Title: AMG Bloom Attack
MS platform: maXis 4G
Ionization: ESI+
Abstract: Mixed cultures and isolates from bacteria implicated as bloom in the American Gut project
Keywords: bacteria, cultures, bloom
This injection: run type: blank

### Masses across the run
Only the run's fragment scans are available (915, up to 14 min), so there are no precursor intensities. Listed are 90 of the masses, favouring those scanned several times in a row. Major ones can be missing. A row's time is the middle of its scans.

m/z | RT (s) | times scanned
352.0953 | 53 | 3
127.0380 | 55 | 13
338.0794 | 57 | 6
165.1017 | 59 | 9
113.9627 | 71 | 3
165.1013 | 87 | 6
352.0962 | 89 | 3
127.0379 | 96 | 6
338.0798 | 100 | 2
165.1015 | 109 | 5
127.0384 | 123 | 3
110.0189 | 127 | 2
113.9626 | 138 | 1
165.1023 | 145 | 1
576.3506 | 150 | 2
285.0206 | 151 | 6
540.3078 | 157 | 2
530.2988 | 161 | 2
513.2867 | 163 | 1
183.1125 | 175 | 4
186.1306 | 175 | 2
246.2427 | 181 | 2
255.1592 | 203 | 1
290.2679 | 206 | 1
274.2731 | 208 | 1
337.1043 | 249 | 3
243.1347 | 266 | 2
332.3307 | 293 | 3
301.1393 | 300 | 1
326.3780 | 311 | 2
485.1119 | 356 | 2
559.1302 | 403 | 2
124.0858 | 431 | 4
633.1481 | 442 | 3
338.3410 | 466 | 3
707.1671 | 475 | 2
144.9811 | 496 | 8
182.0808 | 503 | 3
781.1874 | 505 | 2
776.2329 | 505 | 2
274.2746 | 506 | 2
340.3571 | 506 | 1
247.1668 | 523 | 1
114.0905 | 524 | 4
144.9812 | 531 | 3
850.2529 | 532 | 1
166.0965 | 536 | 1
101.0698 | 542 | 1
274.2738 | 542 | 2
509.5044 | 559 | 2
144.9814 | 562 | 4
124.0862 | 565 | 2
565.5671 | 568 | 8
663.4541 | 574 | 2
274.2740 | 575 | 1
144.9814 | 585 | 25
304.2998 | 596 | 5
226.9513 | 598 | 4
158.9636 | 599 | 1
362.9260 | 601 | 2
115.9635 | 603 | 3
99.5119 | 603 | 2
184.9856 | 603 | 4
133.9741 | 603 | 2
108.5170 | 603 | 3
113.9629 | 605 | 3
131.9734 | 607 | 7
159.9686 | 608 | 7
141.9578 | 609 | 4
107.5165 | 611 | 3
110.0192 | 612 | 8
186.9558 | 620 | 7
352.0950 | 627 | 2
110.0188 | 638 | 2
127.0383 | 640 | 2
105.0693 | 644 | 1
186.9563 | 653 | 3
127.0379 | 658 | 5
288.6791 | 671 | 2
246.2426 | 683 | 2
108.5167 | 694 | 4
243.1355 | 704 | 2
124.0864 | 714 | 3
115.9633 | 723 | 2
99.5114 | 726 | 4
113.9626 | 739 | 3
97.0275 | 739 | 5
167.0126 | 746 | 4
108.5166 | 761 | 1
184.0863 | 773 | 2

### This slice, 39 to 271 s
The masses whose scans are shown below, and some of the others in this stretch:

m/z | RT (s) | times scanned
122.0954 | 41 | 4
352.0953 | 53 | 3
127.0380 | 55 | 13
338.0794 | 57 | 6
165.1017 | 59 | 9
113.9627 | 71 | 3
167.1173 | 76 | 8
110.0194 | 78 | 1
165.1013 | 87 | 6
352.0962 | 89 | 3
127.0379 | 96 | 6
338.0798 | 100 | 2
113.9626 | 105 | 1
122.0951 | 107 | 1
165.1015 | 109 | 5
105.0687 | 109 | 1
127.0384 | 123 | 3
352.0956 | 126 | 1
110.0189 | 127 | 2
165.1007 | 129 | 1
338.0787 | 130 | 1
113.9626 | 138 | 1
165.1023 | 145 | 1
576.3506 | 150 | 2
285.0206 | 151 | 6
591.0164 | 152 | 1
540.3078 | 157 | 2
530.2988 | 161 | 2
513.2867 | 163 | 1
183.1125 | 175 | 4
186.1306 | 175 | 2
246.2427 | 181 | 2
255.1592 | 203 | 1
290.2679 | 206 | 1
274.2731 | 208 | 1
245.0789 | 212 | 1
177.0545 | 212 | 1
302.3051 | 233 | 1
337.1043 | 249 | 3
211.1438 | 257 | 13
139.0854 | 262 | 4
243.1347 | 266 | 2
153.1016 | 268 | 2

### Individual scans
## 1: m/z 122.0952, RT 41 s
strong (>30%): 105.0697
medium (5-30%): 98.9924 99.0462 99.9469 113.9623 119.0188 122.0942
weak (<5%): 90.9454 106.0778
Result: Ion formula C8H12N+; adduct and structure open. (p = 1.00). Likely class: Benzene and substituted derivatives.
Fragment ions: 105.0697 C8H9+ loss of NH3

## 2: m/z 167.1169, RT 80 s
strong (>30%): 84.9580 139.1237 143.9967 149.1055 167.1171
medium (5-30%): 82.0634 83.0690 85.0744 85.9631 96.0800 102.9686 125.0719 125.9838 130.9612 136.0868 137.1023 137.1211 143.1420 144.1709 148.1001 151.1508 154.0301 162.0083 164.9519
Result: Tentative composition C9H15N2O+. This scan alone may not settle the call.

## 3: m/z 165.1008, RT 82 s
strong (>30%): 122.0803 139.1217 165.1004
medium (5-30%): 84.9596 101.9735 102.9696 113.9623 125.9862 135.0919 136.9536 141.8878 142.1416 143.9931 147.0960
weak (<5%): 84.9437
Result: Tentative composition C9H13N2O+. This scan alone may not settle the call. Some main peaks are unassigned, so the spectrum may be mixed.

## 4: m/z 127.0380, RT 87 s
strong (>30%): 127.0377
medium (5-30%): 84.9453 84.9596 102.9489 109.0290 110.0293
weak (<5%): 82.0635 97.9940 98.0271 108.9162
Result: Tentative composition C6H7O3+.

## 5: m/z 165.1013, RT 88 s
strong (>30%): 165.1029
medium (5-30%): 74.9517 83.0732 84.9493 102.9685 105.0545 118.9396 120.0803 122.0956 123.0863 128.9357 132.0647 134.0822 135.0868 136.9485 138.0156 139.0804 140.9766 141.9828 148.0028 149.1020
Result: Tentative composition C9H13N2O+. This scan alone may not settle the call.

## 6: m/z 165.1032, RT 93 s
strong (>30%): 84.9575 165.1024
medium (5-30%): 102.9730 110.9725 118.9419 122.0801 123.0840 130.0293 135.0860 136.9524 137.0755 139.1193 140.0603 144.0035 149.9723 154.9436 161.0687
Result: Tentative composition C9H13N2O+. This scan alone may not settle the call.

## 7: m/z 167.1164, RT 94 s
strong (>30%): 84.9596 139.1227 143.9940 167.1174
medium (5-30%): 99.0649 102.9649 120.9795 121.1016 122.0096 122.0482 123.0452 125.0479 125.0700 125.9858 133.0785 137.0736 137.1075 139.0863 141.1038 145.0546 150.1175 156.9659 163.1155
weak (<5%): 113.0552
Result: Neutral losses: C3H6 to 125.0700. Low-mass fragments fit 137.1075 C8H13N2+, 121.1016 C9H13+, 99.0649 C3H7N4+. Formula: undetermined. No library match.

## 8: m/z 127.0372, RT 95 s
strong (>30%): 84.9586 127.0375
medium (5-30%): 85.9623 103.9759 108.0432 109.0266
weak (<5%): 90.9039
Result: Reads as inorganic or metal-containing ion. This scan alone may not settle the call. (p = 0.66)

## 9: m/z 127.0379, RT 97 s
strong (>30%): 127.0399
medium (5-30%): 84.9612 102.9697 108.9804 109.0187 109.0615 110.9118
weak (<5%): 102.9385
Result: Tentative composition C6H7O3+. This scan alone may not settle the call.

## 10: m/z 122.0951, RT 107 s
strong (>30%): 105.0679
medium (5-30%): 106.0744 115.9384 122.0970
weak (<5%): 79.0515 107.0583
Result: Ion formula C8H12N+; adduct and structure open. (p = 1.00). Likely class: Benzene and substituted derivatives.
Fragment ions: 105.0679 C8H9+ loss of NH3; 122.0970 precursor

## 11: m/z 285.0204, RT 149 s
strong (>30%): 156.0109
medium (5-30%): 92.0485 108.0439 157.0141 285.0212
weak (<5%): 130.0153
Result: C10H9ClN4O2S, seen as [M+H]+. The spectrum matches Sulfachloropyridazine, c1cc(S(=O)(=O)Nc2ccc(Cl)nn2)ccc1N (MSI level 2). Ambiguous: Sulfaclozine (Nc1ccc(S(=O)(=O)Nc2cncc(Cl)n2)cc1) fits too.
Fragment ions: 92.0485 C6H6N+; 108.0439 C6H6NO+; 130.0153 C4H5ClN3+; 156.0109 C6H6NO2S+; 285.0212 precursor

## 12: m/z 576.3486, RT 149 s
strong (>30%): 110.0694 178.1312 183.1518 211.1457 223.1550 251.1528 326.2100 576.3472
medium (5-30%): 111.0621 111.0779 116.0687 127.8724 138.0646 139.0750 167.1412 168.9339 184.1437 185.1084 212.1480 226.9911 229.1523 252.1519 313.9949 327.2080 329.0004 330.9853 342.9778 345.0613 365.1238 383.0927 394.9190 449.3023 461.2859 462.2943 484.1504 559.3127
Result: C28H46N7O6+; most likely C28H45N7O6 as [M+H]+. No structure assigned. (p = 0.94). Likely class: Polypeptides.
Fragment ions: 110.0694 C5H8N3+; 139.0750 C8H11O2+; 184.1437 C9H18N3O+; 185.1084 C12H13N2+; 251.1528 C17H19N2+; 576.3472 precursor
Chance of each structure for C28H45N7O6 [M+H]+: 0.13 CC(C)CC(NC(=O)C1CCCN1C(=O)C(CC(C)C)NC(=O)C(N)Cc1cnc[nH]1)C(=O)N1CCCC1C(=O)O; 0.04 CCC(C)C(NC(=O)C1CCCN1C(=O)C(NC(=O)C(N)Cc1cnc[nH]1)C(C)CC)C(=O)N1CCCC1C(=O)O (in silico); 0.03 CCC(C)C(NC(=O)C(N)Cc1cnc[nH]1)C(=O)N1CCCC1C(=O)NC(CC(C)C)C(=O)N1CCCC1C(=O)O (in silico); 0.80 none of these

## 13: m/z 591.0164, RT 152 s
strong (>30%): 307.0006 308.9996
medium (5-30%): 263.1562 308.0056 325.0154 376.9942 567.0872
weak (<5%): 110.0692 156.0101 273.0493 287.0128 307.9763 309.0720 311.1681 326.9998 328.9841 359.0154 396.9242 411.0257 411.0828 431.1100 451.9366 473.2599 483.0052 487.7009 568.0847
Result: Elutes with scan 11, and the two masses fit one molecule, C10H9ClN4O2S, as [M+H]+ there and [2M+Na]+ here. That would make the ion C20H18Cl2N8NaO4S2+.
Fragment ions: 110.0692 C3H9N3Na+

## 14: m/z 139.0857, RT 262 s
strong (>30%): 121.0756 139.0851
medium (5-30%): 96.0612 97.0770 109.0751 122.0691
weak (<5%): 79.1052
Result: C7H11N2O+; most likely C7H10N2O as [M+H]+. No structure assigned. (p = 0.88).
Fragment ions: 97.0770 C5H9N2+ loss of C2H2O; 109.0751 C6H9N2+ loss of CH2O; 121.0756 C7H9N2+ loss of H2O; 139.0851 precursor
Chance of each structure for C7H10N2O [M+H]+: 0.22 2-(3-methylpyrazin-2-yl)ethanol, Cc1nccnc1CCO; 0.21 2-(6-methylpyrazin-2-yl)ethanol, Cc1cncc(CCO)n1; 0.05 2-(5-methylpyrazin-2-yl)ethanol, Cc1cnc(CCO)cn1; 0.03 3-(2-methyl-1H-imidazol-5-yl)prop-2-en-1-ol, Cc1ncc(C=CCO)[nH]1; 0.49 none of these

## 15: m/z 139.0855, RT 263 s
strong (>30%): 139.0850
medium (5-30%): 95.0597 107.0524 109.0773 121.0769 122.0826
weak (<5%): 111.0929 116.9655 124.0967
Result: Ion formula C7H11N2O+; adduct and structure open. (p = 0.99).
Fragment ions: 95.0597 C5H7N2+ loss of C2H4O; 109.0773 C6H9N2+ loss of CH2O; 111.0929 C6H11N2+ loss of CO; 121.0769 C7H9N2+ loss of H2O; 139.0850 precursor

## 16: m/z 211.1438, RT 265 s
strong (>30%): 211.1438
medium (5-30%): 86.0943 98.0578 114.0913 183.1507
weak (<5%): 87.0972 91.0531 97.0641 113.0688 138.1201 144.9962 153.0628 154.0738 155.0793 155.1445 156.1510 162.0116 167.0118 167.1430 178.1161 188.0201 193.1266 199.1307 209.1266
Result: Ion formula C11H19N2O2+; adduct and structure open.

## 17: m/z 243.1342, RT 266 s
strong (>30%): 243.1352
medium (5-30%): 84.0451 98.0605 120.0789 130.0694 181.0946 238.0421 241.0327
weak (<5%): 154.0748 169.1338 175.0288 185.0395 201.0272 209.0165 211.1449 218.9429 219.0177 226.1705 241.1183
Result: Neutral losses: C2H2O3 to 169.1338. Low-mass fragments fit 84.0451 C4H6NO+. Formula: undetermined. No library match.

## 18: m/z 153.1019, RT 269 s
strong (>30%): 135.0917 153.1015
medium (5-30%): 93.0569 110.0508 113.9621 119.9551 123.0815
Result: C8H13N2O+; most likely C8H12N2O as [M+H]+. No structure assigned. (p = 0.86).
Fragment ions: 135.0917 C8H11N2+ loss of H2O; 153.1015 precursor
Chance of each structure for C8H12N2O [M+H]+: 0.24 CC1CCc2cc(CO)nn21; 0.12 (4-cyclopropyl-5-methyl-1H-imidazol-2-yl)methanol, Cc1[nH]c(CO)nc1C1CC1; 0.10 (2,5-dimethyl-6-methylidene-1H-pyrazin-3-yl)methanol, C=C1NC(C)=C(CO)N=C1C; 0.54 none of these

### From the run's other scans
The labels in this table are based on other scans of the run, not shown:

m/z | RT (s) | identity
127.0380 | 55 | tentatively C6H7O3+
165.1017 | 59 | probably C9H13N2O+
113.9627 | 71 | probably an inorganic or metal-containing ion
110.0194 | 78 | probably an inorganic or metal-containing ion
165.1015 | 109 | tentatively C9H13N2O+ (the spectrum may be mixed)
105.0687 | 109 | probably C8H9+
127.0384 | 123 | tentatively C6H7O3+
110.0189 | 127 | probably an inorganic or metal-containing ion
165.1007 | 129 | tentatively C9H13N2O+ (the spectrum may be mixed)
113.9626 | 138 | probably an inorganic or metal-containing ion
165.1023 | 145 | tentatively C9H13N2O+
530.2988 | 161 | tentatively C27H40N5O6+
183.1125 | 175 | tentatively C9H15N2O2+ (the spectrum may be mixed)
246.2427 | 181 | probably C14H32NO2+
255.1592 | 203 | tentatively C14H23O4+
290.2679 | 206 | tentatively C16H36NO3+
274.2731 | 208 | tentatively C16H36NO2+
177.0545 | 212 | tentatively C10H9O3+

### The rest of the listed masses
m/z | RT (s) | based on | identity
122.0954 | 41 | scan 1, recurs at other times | C8H12N+ (perhaps background, or a peak's tail)
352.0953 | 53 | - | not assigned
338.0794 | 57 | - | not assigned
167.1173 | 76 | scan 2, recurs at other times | tentatively C9H15N2O+ (perhaps background, or a peak's tail)
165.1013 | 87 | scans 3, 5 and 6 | tentatively C9H13N2O+ (the spectrum may be mixed)
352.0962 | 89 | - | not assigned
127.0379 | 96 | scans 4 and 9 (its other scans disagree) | tentatively C6H7O3+
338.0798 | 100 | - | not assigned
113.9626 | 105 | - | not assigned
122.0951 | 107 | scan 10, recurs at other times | C8H12N+ (perhaps background, or a peak's tail)
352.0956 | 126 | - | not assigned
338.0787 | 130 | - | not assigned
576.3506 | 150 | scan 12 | probably C28H45N7O6 [M+H]+
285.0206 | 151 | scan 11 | putatively Sulfachloropyridazine or an isomer, C10H9ClN4O2S [M+H]+, often an added standard
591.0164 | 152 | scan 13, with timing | probably [2M+Na]+ of the molecule that gives 285.0206 (putatively Sulfachloropyridazine or an isomer), often an added standard
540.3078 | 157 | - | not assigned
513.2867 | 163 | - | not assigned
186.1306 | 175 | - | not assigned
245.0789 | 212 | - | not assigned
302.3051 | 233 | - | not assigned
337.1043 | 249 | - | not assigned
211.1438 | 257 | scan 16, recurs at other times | probably C11H19N2O2+ (perhaps background, or a peak's tail)
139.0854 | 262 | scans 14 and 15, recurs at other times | probably C7H10N2O [M+H]+ (perhaps background, or a peak's tail)
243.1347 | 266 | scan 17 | not assigned
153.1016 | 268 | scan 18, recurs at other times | probably C8H12N2O [M+H]+ (perhaps background, or a peak's tail)

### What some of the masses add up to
- At 151 s, 2 masses probably come from one molecule, putatively Sulfachloropyridazine or an isomer (C10H9ClN4O2S), often an added standard: 285.0206 [M+H]+ and 591.0164 [2M+Na]+.